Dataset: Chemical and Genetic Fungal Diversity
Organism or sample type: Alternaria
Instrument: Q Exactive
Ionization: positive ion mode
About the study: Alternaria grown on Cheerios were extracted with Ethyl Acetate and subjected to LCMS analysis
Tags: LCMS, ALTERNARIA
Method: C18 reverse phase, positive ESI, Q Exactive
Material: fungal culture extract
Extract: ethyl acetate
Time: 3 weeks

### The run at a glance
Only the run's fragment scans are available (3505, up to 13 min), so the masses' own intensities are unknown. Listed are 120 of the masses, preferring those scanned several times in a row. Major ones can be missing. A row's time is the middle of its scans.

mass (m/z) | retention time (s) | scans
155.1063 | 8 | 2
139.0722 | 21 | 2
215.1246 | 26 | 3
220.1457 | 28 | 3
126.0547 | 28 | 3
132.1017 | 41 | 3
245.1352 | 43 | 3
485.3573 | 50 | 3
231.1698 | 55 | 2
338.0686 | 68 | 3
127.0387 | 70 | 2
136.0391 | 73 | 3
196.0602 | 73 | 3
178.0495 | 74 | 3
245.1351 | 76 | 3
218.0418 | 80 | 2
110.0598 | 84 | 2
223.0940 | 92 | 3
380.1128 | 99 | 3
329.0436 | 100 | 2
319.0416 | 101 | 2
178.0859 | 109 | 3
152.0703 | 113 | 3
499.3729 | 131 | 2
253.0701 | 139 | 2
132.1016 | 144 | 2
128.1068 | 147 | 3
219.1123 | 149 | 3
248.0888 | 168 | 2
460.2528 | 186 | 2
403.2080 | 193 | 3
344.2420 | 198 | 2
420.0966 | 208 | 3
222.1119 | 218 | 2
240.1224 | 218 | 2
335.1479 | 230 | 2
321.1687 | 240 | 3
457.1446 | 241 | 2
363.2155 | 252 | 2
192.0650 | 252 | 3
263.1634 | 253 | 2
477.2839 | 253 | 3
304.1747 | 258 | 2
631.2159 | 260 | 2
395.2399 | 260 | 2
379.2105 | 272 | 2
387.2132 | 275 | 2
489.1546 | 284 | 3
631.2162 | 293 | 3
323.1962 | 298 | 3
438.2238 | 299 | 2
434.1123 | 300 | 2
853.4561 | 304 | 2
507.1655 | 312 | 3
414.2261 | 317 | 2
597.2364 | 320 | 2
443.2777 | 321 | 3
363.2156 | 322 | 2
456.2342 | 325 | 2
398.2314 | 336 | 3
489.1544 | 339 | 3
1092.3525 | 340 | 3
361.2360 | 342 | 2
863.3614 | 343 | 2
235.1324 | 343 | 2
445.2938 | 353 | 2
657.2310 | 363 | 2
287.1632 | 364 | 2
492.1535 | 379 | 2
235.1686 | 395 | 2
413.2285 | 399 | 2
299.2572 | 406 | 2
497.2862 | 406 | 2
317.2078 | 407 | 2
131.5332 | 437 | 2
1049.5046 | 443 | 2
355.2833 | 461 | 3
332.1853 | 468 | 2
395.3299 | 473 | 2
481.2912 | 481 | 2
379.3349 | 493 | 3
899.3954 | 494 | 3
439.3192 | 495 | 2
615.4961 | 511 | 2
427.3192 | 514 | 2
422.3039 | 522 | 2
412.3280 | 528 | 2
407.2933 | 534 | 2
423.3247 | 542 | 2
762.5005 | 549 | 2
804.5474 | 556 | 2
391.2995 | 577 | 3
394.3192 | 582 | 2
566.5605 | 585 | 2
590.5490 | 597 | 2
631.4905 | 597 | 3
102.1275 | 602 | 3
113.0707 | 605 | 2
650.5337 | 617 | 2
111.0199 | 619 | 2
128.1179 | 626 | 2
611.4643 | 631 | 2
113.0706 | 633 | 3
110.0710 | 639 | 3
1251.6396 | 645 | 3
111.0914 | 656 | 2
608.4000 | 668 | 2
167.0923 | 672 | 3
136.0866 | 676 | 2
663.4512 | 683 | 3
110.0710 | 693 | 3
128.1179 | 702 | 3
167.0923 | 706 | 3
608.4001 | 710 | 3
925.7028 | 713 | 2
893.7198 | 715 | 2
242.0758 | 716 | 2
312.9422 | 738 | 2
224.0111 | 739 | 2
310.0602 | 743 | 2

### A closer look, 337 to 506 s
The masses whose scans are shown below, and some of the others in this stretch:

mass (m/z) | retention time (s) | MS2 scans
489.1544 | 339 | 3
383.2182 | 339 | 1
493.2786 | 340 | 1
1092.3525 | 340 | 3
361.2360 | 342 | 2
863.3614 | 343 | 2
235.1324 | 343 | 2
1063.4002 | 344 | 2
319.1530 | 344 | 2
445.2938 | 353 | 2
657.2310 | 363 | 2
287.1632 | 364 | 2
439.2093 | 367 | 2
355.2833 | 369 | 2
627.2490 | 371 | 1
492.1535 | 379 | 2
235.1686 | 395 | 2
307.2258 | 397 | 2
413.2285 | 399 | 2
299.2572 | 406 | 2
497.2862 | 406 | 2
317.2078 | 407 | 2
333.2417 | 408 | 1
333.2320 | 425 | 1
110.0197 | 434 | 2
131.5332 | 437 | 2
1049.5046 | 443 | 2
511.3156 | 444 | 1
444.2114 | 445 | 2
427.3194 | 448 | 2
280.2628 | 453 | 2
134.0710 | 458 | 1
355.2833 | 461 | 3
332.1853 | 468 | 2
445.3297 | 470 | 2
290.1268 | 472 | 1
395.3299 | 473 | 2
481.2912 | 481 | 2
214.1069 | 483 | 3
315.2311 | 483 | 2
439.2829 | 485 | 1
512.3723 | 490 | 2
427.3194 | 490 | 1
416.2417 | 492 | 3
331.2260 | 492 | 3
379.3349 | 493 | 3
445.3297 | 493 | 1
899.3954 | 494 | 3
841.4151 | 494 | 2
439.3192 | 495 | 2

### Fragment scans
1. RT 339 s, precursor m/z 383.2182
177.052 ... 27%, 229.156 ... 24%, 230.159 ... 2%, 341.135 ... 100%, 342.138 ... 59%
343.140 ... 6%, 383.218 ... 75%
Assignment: Likely formula C22H32O4 ([M+Na]+, ion C22H32NaO4+). Some main peaks are unassigned, so the spectrum may be mixed.

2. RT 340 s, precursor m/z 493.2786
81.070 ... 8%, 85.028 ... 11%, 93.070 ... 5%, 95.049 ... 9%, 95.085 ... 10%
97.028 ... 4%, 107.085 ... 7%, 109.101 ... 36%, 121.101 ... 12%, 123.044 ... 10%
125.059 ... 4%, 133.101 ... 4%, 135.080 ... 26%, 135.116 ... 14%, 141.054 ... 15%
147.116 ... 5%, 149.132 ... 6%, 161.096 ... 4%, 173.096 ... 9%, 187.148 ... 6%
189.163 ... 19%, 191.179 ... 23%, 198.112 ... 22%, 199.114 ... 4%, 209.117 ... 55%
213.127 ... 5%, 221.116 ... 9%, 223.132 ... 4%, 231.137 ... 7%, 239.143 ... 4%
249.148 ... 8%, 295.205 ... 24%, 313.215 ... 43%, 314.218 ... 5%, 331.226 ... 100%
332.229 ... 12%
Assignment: Likely formula C27H40O8 ([M+H]+, ion C27H41O8+). Estimated probability 0.81.
Assigned peaks:
- 81.070: C6H9+
- 85.028: C4H5O2+
- 93.070: C7H9+
- 95.049: C6H7O+
- 95.085: C7H11+
- 107.085: C8H11+
- 109.101: C8H13+
- 123.044: C7H7O2+
- 133.101: C10H13+
- 135.080: C9H11O+
- 135.116: C10H15+
- 141.054: C7H9O3+
- 147.116: C11H15+
- 149.132: C11H17+
- 161.096: C11H13O+
- 173.096: C12H13O+
- 187.148: C14H19+
- 189.163: C14H21+
- 191.179: C14H23+
- 209.117: C12H17O3+
- 213.127: C15H17O+
- 221.116: C13H17O3+
- 231.137: C15H19O2+
- 239.143: C17H19O+
- 249.148: C15H21O3+
- 295.205: C21H27O+ (loss of C6H14O7)
- 313.215: C21H29O2+ (loss of C6H12O6)
- 331.226: C21H31O3+ (loss of C6H10O5)

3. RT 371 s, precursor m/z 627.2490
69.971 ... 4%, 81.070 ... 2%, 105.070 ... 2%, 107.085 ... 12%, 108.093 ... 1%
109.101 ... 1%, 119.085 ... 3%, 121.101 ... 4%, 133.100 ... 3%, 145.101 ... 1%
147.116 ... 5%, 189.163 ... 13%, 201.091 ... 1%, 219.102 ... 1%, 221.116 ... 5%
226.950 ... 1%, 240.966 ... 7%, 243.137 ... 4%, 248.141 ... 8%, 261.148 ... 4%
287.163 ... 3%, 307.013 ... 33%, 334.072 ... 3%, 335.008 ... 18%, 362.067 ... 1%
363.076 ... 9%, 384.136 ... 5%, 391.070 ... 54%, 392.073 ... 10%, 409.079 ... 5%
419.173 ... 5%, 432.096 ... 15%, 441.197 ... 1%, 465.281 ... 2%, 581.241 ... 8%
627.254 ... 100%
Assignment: Low-mass fragments fit 147.116 C11H15+, 133.100 C10H13+, 107.085 C8H11+. No formula scored well. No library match.

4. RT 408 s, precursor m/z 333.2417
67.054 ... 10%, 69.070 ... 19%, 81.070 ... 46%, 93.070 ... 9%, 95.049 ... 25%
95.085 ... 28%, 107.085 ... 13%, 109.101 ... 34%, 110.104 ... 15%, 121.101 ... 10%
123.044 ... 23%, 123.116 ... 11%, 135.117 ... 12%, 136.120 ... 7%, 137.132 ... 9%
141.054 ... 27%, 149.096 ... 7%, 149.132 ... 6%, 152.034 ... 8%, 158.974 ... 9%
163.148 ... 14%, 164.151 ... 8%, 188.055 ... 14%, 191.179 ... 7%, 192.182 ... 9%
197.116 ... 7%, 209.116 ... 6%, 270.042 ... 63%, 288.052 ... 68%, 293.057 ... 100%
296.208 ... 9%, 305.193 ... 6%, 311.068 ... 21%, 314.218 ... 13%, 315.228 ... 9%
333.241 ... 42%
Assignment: Likely formula C21H32O3 ([M+H]+, ion C21H33O3+).

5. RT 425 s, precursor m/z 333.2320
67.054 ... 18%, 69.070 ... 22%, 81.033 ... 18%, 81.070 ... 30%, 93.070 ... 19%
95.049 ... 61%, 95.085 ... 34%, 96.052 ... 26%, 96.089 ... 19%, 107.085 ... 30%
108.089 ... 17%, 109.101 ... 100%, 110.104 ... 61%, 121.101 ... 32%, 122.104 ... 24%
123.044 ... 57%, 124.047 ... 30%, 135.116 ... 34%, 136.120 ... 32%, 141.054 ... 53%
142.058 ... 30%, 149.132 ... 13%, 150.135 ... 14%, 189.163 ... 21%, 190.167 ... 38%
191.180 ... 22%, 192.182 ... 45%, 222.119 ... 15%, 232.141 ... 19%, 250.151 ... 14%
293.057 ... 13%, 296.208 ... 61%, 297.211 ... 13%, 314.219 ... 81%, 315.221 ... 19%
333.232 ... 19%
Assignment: Low-mass fragments fit 149.132 C11H17+, 135.116 C10H15+, 123.044 C7H7O2+, 109.101 C8H13+, 107.085 C8H11+, 95.085 C7H11+, 95.049 C6H7O+, 93.070 C7H9+, 81.070 C6H9+, 81.033 C5H5O+, 69.070 C5H9+, 67.054 C5H7+. No formula scored well. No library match.

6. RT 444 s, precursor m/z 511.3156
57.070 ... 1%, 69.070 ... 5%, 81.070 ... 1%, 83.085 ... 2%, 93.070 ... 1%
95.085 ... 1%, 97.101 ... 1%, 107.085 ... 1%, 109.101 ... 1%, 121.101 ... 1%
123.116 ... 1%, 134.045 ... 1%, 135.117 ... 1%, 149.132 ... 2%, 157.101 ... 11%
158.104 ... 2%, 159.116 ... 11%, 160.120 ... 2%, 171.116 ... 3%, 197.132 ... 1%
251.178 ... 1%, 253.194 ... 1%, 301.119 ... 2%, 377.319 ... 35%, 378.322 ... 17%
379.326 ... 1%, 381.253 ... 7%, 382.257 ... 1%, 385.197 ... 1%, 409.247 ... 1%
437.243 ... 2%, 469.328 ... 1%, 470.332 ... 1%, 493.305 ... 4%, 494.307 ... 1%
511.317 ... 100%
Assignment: Tentative composition C25H48N2NaO5S+. Estimated probability 0.56.
Assigned peaks:
- 69.070: C5H9+
- 83.085: C6H11+
- 149.132: C11H17+
- 157.101: C12H13+
- 159.116: C12H15+
- 171.116: C13H15+
- 301.119: C11H22N2NaO4S+
- 381.253: C19H38N2NaO2S+ (loss of C6H10O3)
- 437.243: C21H38N2NaO4S+ (loss of C4H10O)
- 493.305: C25H46N2NaO4S+ (loss of H2O)
- 511.317: C25H48N2NaO5S+ (precursor)
Possible structures for C25H48N2O5S [M+Na]+ (probability):
- 0.18 CCCCCCCCCCCCCC(=O)SCCNC(=O)CCNC(=O)C(O)C(C)(C)CO (in silico)
- 0.82 something else

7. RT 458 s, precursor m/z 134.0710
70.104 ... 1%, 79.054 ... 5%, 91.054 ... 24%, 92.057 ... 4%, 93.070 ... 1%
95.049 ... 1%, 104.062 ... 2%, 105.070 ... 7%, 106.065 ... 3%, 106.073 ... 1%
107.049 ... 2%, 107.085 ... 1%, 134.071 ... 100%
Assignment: Likely formula C7H7N3 ([M+H]+, ion C7H8N3+).

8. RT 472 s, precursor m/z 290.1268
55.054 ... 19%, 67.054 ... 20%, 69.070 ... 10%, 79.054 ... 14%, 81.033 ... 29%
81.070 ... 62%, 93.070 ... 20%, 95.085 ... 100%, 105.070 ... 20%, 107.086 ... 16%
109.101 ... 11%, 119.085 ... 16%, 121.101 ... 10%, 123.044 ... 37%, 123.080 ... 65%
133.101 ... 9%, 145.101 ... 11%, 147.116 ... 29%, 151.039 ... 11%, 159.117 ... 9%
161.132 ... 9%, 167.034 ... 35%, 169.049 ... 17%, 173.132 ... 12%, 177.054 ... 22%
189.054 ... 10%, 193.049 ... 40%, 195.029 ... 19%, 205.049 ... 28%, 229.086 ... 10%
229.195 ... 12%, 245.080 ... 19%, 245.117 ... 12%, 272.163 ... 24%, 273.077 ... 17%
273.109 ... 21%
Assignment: Low-mass fragments fit 159.117 C12H15+, 147.116 C11H15+, 145.101 C11H13+, 133.101 C10H13+, 123.080 C8H11O+, 123.044 C7H7O2+, 119.085 C9H11+, 109.101 C8H13+, 107.086 C8H11+, 105.070 C8H9+, 95.085 C7H11+, 93.070 C7H9+, 81.070 C6H9+, 81.033 C5H5O+, 79.054 C6H7+, 69.070 C5H9+, 67.054 C5H7+, 55.054 C4H7+. No formula scored well. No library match.

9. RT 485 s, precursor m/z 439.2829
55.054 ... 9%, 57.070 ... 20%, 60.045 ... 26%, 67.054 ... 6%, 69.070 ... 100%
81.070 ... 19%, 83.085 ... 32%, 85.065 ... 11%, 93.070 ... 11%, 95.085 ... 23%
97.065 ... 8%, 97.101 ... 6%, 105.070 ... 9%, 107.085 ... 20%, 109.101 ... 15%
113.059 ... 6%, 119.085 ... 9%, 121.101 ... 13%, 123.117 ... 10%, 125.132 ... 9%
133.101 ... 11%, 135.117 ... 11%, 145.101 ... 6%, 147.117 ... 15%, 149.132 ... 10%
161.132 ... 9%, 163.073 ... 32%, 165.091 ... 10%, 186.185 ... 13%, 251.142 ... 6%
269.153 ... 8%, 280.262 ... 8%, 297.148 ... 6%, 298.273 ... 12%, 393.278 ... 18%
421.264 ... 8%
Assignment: Tentative composition C28H39O4+. Estimated probability 0.84.
Assigned peaks:
- 55.054: C4H7+
- 57.070: C4H9+
- 67.054: C5H7+
- 69.070: C5H9+
- 81.070: C6H9+
- 83.085: C6H11+
- 85.065: C5H9O+
- 93.070: C7H9+
- 95.085: C7H11+
- 97.065: C6H9O+
- 97.101: C7H13+
- 105.070: C8H9+
- 107.085: C8H11+
- 109.101: C8H13+
- 113.059: C6H9O2+
- 119.085: C9H11+
- 123.117: C9H15+
- 125.132: C9H17+
- 133.101: C10H13+
- 135.117: C10H15+
- 145.101: C11H13+
- 147.117: C11H15+
- 149.132: C11H17+
- 161.132: C12H17+
- 165.091: C10H13O2+
- 251.142: C18H19O+ (loss of C10H20O3)
- 269.153: C18H21O2+ (loss of C10H18O2)
- 297.148: C19H21O3+ (loss of C9H18O)
- 393.278: C27H37O2+ (loss of CH2O2)

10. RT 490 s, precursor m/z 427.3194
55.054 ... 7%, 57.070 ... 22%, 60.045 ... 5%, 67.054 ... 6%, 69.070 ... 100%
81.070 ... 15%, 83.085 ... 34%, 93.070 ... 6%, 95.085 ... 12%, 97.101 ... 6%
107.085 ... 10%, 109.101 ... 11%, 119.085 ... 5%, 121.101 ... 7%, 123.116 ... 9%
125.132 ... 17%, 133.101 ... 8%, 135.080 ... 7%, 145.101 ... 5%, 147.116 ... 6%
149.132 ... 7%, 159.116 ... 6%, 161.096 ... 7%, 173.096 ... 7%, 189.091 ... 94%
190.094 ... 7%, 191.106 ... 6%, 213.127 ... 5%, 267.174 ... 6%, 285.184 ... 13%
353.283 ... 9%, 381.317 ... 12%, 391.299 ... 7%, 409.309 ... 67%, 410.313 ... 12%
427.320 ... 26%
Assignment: Likely formula C28H42O3 ([M+H]+, ion C28H43O3+). Estimated probability 0.81. Likely class: Steroids and steroid derivatives.
Assigned peaks:
- 55.054: C4H7+
- 57.070: C4H9+
- 67.054: C5H7+
- 69.070: C5H9+
- 81.070: C6H9+
- 83.085: C6H11+
- 93.070: C7H9+
- 95.085: C7H11+
- 97.101: C7H13+
- 107.085: C8H11+
- 109.101: C8H13+
- 119.085: C9H11+
- 123.116: C9H15+
- 125.132: C9H17+
- 133.101: C10H13+
- 135.080: C9H11O+
- 145.101: C11H13+
- 147.116: C11H15+
- 149.132: C11H17+
- 159.116: C12H15+
- 161.096: C11H13O+
- 173.096: C12H13O+
- 189.091: C12H13O2+
- 191.106: C12H15O2+
- 213.127: C15H17O+
- 267.174: C19H23O+ (loss of C9H20O2)
- 285.184: C19H25O2+ (loss of C9H18O)
- 353.283: C25H37O+ (loss of C3H6O2)
- 391.299: C28H39O+ (loss of 2 H2O)
- 409.309: C28H41O2+ (loss of H2O)
- 427.320: C28H43O3+ (precursor)
Possible structures for C28H42O3 [M+H]+ (probability):
- 0.07 5,8-Epidioxyergosta-6,9(11),22-trien-3-ol, CC(C)C(C)C=CC(C)C1CCC2C34C=CC5(CC(O)CCC5(C)C3=CCC12C)OO4
- 0.06 CC(C)C(C)C=CC(C)C1CCC2C3C(=O)C4OC45CC(O)CCC5(C)C3=CCC12C
- 0.87 something else

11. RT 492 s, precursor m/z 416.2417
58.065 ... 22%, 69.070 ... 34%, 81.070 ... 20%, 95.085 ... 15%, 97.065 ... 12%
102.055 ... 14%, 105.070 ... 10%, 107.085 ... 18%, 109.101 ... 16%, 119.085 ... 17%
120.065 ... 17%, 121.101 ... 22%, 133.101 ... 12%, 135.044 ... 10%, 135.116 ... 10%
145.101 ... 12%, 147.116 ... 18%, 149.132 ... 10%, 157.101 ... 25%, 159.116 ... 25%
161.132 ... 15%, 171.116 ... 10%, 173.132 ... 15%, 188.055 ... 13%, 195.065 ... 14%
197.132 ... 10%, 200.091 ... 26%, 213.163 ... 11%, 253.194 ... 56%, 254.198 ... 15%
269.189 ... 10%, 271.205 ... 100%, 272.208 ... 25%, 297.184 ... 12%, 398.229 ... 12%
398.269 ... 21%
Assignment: Composition C24H34NO5+; not identified further. Estimated probability 0.94.
Assigned peaks:
- 58.065: C3H8N+
- 69.070: C5H9+
- 81.070: C6H9+
- 95.085: C7H11+
- 97.065: C6H9O+
- 102.055: C4H8NO2+
- 105.070: C8H9+
- 107.085: C8H11+
- 109.101: C8H13+
- 119.085: C9H11+
- 120.065: C4H10NO3+
- 133.101: C10H13+
- 135.044: C8H7O2+
- 135.116: C10H15+
- 145.101: C11H13+
- 147.116: C11H15+
- 149.132: C11H17+
- 157.101: C12H13+
- 159.116: C12H15+
- 161.132: C12H17+
- 171.116: C13H15+
- 173.132: C13H17+
- 188.055: C7H10NO5+
- 195.065: C10H11O4+
- 197.132: C15H17+
- 200.091: C9H14NO4+
- 213.163: C16H21+
- 253.194: C19H25+ (loss of C5H9NO5)
- 269.189: C19H25O+ (loss of C5H9NO4)
- 271.205: C19H27O+ (loss of C5H7NO4)
- 297.184: C20H25O2+ (loss of C4H9NO3)

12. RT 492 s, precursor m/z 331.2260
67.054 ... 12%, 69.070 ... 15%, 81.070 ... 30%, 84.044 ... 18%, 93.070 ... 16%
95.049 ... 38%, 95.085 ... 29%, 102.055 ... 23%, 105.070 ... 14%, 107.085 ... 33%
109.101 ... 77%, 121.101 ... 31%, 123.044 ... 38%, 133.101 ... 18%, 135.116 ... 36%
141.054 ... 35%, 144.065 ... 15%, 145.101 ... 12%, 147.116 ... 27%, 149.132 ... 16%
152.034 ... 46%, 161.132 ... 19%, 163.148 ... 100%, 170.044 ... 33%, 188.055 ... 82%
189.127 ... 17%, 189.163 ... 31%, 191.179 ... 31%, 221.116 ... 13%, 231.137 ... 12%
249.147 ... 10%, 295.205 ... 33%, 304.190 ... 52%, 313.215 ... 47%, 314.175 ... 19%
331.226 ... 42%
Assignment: Composition C21H31O3+; not identified further. Estimated probability 0.97.
Assigned peaks:
- 67.054: C5H7+
- 69.070: C5H9+
- 81.070: C6H9+
- 93.070: C7H9+
- 95.049: C6H7O+
- 95.085: C7H11+
- 105.070: C8H9+
- 107.085: C8H11+
- 109.101: C8H13+
- 123.044: C7H7O2+
- 133.101: C10H13+ (loss of C11H18O3)
- 135.116: C10H15+ (loss of C11H16O3)
- 141.054: C7H9O3+ (loss of C14H22)
- 145.101: C11H13+ (loss of C10H18O3)
- 147.116: C11H15+ (loss of C10H16O3)
- 149.132: C11H17+ (loss of C10H14O3)
- 161.132: C12H17+ (loss of C9H14O3)
- 163.148: C12H19+ (loss of C9H12O3)
- 189.127: C13H17O+ (loss of C8H14O2)
- 189.163: C14H21+ (loss of C7H10O3)
- 191.179: C14H23+ (loss of C7H8O3)
- 221.116: C13H17O3+ (loss of C8H14)
- 231.137: C15H19O2+ (loss of C6H12O)
- 249.147: C15H21O3+ (loss of C6H10)
- 295.205: C21H27O+ (loss of 2 H2O)
- 313.215: C21H29O2+ (loss of H2O)
- 331.226: C21H31O3+ (precursor)

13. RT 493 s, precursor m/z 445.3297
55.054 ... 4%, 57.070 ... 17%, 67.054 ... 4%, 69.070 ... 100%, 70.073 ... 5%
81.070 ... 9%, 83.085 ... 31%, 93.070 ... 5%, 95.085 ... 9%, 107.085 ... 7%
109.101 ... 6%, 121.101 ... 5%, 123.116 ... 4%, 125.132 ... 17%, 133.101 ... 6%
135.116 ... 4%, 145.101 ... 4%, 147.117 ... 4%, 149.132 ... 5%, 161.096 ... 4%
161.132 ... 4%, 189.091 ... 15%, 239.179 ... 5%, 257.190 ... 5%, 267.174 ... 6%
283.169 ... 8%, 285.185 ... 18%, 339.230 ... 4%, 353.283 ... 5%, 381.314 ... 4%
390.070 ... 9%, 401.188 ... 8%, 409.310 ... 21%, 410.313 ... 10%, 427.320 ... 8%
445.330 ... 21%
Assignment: Composition C28H45O4+; not identified further. Estimated probability 1.00.
Assigned peaks:
- 55.054: C4H7+
- 57.070: C4H9+
- 69.070: C5H9+
- 81.070: C6H9+
- 83.085: C6H11+
- 93.070: C7H9+
- 95.085: C7H11+
- 107.085: C8H11+
- 109.101: C8H13+
- 123.116: C9H15+
- 125.132: C9H17+
- 133.101: C10H13+
- 135.116: C10H15+
- 145.101: C11H13+
- 147.117: C11H15+
- 149.132: C11H17+
- 161.096: C11H13O+
- 189.091: C12H13O2+
- 239.179: C18H23+
- 257.190: C18H25O+ (loss of C10H20O3)
- 285.185: C19H25O2+ (loss of C9H20O2)
- 353.283: C25H37O+ (loss of C3H8O3)
- 381.314: C27H41O+ (loss of CH2O2 + H2O)
- 409.310: C28H41O2+ (loss of 2 H2O)
- 427.320: C28H43O3+ (loss of H2O)
- 445.330: C28H45O4+ (precursor)

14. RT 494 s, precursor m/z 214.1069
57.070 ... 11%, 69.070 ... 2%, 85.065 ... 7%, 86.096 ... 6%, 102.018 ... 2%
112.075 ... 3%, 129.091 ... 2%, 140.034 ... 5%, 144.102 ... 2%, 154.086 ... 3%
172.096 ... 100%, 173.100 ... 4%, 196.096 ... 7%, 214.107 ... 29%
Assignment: Composition C10H16NO4+; not identified further. Estimated probability 1.00.
Assigned peaks:
- 57.070: C4H9+ (loss of C6H7NO4)
- 85.065: C5H9O+ (loss of C5H7NO3)
- 86.096: C5H12N+ (loss of C5H4O4)
- 140.034: C6H6NO3+ (loss of C4H10O)
- 172.096: C8H14NO3+ (loss of C2H2O)
- 196.096: C10H14NO3+ (loss of H2O)
- 214.107: C10H16NO4+ (precursor)

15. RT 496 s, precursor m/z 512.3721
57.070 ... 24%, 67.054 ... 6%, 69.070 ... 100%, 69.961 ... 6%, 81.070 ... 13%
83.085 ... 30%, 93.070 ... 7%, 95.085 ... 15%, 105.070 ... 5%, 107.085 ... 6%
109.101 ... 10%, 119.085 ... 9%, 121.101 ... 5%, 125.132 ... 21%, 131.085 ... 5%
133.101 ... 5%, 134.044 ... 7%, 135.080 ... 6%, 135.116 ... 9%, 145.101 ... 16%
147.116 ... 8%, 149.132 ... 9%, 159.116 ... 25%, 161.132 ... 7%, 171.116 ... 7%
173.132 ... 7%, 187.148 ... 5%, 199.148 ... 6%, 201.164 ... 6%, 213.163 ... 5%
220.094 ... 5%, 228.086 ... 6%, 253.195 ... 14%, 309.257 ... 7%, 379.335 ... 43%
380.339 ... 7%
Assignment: Tentative composition C32H50NO4+. Estimated probability 0.71.
Assigned peaks:
- 57.070: C4H9+
- 67.054: C5H7+
- 69.070: C5H9+
- 81.070: C6H9+
- 83.085: C6H11+
- 93.070: C7H9+
- 95.085: C7H11+
- 105.070: C8H9+
- 107.085: C8H11+
- 109.101: C8H13+
- 119.085: C9H11+
- 125.132: C9H17+
- 131.085: C10H11+
- 133.101: C10H13+
- 134.044: C4H8NO4+
- 135.080: C9H11O+
- 135.116: C10H15+
- 145.101: C11H13+
- 147.116: C11H15+
- 149.132: C11H17+
- 159.116: C12H15+
- 161.132: C12H17+
- 171.116: C13H15+
- 173.132: C13H17+
- 187.148: C14H19+
- 199.148: C15H19+
- 201.164: C15H21+
- 213.163: C16H21+
- 253.195: C19H25+
- 309.257: C23H33+
- 379.335: C28H43+ (loss of C4H7NO4)

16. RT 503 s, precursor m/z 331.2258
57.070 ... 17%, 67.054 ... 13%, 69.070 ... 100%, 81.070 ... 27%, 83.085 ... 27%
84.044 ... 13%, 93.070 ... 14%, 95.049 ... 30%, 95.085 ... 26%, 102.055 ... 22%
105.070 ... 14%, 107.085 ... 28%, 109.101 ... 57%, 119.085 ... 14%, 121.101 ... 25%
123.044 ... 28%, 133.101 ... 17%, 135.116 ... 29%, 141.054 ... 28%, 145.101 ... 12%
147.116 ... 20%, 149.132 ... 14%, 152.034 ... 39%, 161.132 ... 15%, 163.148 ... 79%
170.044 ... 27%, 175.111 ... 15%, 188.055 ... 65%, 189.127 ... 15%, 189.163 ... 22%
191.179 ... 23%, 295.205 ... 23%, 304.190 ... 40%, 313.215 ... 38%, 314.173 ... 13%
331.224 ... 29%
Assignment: Composition C21H31O3+; not identified further. Estimated probability 0.97.
Assigned peaks:
- 57.070: C4H9+
- 67.054: C5H7+
- 69.070: C5H9+
- 81.070: C6H9+
- 83.085: C6H11+
- 93.070: C7H9+
- 95.049: C6H7O+
- 95.085: C7H11+
- 105.070: C8H9+
- 107.085: C8H11+
- 109.101: C8H13+
- 119.085: C9H11+
- 123.044: C7H7O2+
- 133.101: C10H13+ (loss of C11H18O3)
- 135.116: C10H15+ (loss of C11H16O3)
- 141.054: C7H9O3+ (loss of C14H22)
- 145.101: C11H13+ (loss of C10H18O3)
- 147.116: C11H15+ (loss of C10H16O3)
- 149.132: C11H17+ (loss of C10H14O3)
- 161.132: C12H17+ (loss of C9H14O3)
- 163.148: C12H19+ (loss of C9H12O3)
- 175.111: C12H15O+ (loss of C9H16O2)
- 189.127: C13H17O+ (loss of C8H14O2)
- 189.163: C14H21+ (loss of C7H10O3)
- 191.179: C14H23+ (loss of C7H8O3)
- 295.205: C21H27O+ (loss of 2 H2O)
- 313.215: C21H29O2+ (loss of H2O)
- 331.224: C21H31O3+ (precursor)

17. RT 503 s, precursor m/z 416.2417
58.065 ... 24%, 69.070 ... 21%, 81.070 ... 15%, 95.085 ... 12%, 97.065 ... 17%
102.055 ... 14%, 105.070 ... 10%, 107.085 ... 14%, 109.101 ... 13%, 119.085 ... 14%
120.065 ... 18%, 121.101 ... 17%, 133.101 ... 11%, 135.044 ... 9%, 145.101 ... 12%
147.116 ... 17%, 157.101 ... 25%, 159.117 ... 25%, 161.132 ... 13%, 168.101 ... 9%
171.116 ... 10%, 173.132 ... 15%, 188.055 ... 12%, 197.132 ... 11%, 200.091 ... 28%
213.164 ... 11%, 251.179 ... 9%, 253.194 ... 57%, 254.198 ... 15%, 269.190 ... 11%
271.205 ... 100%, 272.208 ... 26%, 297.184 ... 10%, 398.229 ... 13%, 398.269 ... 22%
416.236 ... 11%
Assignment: Composition C24H34NO5+; not identified further. Estimated probability 0.94.
Assigned peaks:
- 58.065: C3H8N+
- 69.070: C5H9+
- 81.070: C6H9+
- 95.085: C7H11+
- 97.065: C6H9O+
- 102.055: C4H8NO2+
- 105.070: C8H9+
- 107.085: C8H11+
- 109.101: C8H13+
- 119.085: C9H11+
- 120.065: C4H10NO3+
- 133.101: C10H13+
- 135.044: C8H7O2+
- 145.101: C11H13+
- 147.116: C11H15+
- 157.101: C12H13+
- 159.117: C12H15+
- 161.132: C12H17+
- 168.101: C9H14NO2+
- 171.116: C13H15+
- 173.132: C13H17+
- 188.055: C7H10NO5+
- 197.132: C15H17+
- 200.091: C9H14NO4+
- 213.164: C16H21+
- 251.179: C19H23+ (loss of C5H11NO5)
- 253.194: C19H25+ (loss of C5H9NO5)
- 269.190: C19H25O+ (loss of C5H9NO4)
- 271.205: C19H27O+ (loss of C5H7NO4)
- 297.184: C20H25O2+ (loss of C4H9NO3)

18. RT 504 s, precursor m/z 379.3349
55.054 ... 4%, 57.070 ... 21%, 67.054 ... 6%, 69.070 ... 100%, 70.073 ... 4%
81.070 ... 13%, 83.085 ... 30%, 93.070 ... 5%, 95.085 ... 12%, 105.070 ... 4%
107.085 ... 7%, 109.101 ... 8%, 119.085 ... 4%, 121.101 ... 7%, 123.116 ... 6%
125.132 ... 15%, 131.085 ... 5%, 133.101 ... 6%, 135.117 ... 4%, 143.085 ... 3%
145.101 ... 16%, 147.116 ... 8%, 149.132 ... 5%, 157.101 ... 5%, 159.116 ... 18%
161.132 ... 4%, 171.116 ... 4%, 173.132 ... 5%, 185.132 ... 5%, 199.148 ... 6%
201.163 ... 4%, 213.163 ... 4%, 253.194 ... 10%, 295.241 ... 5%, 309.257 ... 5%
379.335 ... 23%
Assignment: Composition C28H43+; not identified further. Estimated probability 1.00. Likely class: Steroids and steroid derivatives.
Assigned peaks:
- 55.054: C4H7+
- 57.070: C4H9+
- 67.054: C5H7+
- 69.070: C5H9+
- 81.070: C6H9+
- 83.085: C6H11+
- 93.070: C7H9+
- 95.085: C7H11+
- 105.070: C8H9+
- 107.085: C8H11+
- 109.101: C8H13+
- 119.085: C9H11+
- 123.116: C9H15+
- 125.132: C9H17+
- 131.085: C10H11+
- 133.101: C10H13+
- 145.101: C11H13+
- 147.116: C11H15+
- 149.132: C11H17+
- 157.101: C12H13+
- 159.116: C12H15+
- 161.132: C12H17+
- 173.132: C13H17+
- 185.132: C14H17+ (loss of C14H26)
- 199.148: C15H19+ (loss of C13H24)
- 213.163: C16H21+ (loss of C12H22)
- 253.194: C19H25+ (loss of C9H18)
- 295.241: C22H31+ (loss of C6H12)
- 309.257: C23H33+ (loss of C5H10)
- 379.335: C28H43+ (precursor)
Possible structures (probability):
- 0.26 Ergosterol, CC(C)C(C)C=CC(C)C1CCC2C3=CC=C4CC(O)CCC4(C)C3CCC21C as [M+H-H2O]+
- 0.08 CC(C)C(C)C=CC(C)C1CCC2C3C(O)C=C4CC(O)CCC4(C)C3CCC12C as [M+H-2H2O]+
- 0.04 CC1=C(C=CC2=CCCC3(C)C2CCC3C(C)C=CC(C)C(C)C)CC(O)CC1 as [M+H-H2O]+
- 0.03 ergosta-7,22-diene-3beta,6beta-diol, CC(C)C(C)C=CC(C)C1CCC2C3=CC(O)C4CC(O)CCC4(C)C3CCC21C as [M+H-2H2O]+
- 0.59 something else

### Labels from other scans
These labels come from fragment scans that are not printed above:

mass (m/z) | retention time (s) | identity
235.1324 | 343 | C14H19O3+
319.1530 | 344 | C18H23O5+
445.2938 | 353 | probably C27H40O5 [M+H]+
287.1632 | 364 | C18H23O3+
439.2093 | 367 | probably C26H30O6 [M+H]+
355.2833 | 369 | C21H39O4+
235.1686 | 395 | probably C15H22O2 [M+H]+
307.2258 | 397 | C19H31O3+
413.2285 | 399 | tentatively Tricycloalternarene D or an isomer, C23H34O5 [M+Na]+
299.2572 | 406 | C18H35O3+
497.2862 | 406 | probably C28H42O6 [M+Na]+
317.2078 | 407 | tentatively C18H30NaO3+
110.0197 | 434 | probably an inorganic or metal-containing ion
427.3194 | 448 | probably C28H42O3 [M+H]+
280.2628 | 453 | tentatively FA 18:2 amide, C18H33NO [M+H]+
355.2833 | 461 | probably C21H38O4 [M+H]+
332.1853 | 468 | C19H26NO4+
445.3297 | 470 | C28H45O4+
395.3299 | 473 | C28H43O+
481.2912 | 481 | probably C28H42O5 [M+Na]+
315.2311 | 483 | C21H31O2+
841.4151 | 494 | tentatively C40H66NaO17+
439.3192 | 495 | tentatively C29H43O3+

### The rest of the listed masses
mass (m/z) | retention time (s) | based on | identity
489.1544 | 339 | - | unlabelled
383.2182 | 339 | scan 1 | probably C22H32O4 [M+Na]+ (the spectrum may be mixed)
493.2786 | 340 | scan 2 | probably C27H40O8 [M+H]+
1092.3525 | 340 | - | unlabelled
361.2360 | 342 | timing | probably [M+H]+ of the molecule that gives 383.2182 (C22H32O4)
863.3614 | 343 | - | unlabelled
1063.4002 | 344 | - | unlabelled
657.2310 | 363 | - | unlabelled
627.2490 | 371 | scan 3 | unlabelled
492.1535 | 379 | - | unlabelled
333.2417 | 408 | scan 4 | probably C21H32O3 [M+H]+
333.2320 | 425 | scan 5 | unlabelled
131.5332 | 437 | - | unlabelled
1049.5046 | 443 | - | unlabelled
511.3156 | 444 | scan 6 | tentatively C25H48N2NaO5S+
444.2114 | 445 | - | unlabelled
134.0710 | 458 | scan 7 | probably C7H7N3 [M+H]+
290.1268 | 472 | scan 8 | unlabelled
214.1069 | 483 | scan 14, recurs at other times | C10H16NO4+ (perhaps background, or a peak's tail)
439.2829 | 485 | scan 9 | tentatively C28H39O4+
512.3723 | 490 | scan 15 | tentatively C32H50NO4+
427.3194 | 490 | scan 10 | probably C28H42O3 [M+H]+
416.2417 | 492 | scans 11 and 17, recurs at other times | C24H34NO5+ (perhaps background, or a peak's tail)
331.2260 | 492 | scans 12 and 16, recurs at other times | C21H31O3+ (perhaps background, or a peak's tail)
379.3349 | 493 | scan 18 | C28H43+
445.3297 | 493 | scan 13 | C28H45O4+
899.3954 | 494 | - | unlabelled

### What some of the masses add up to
- At 339 s, 2 masses probably come from one molecule, C22H32O4: 383.2182 [M+Na]+ and 361.2360 [M+H]+.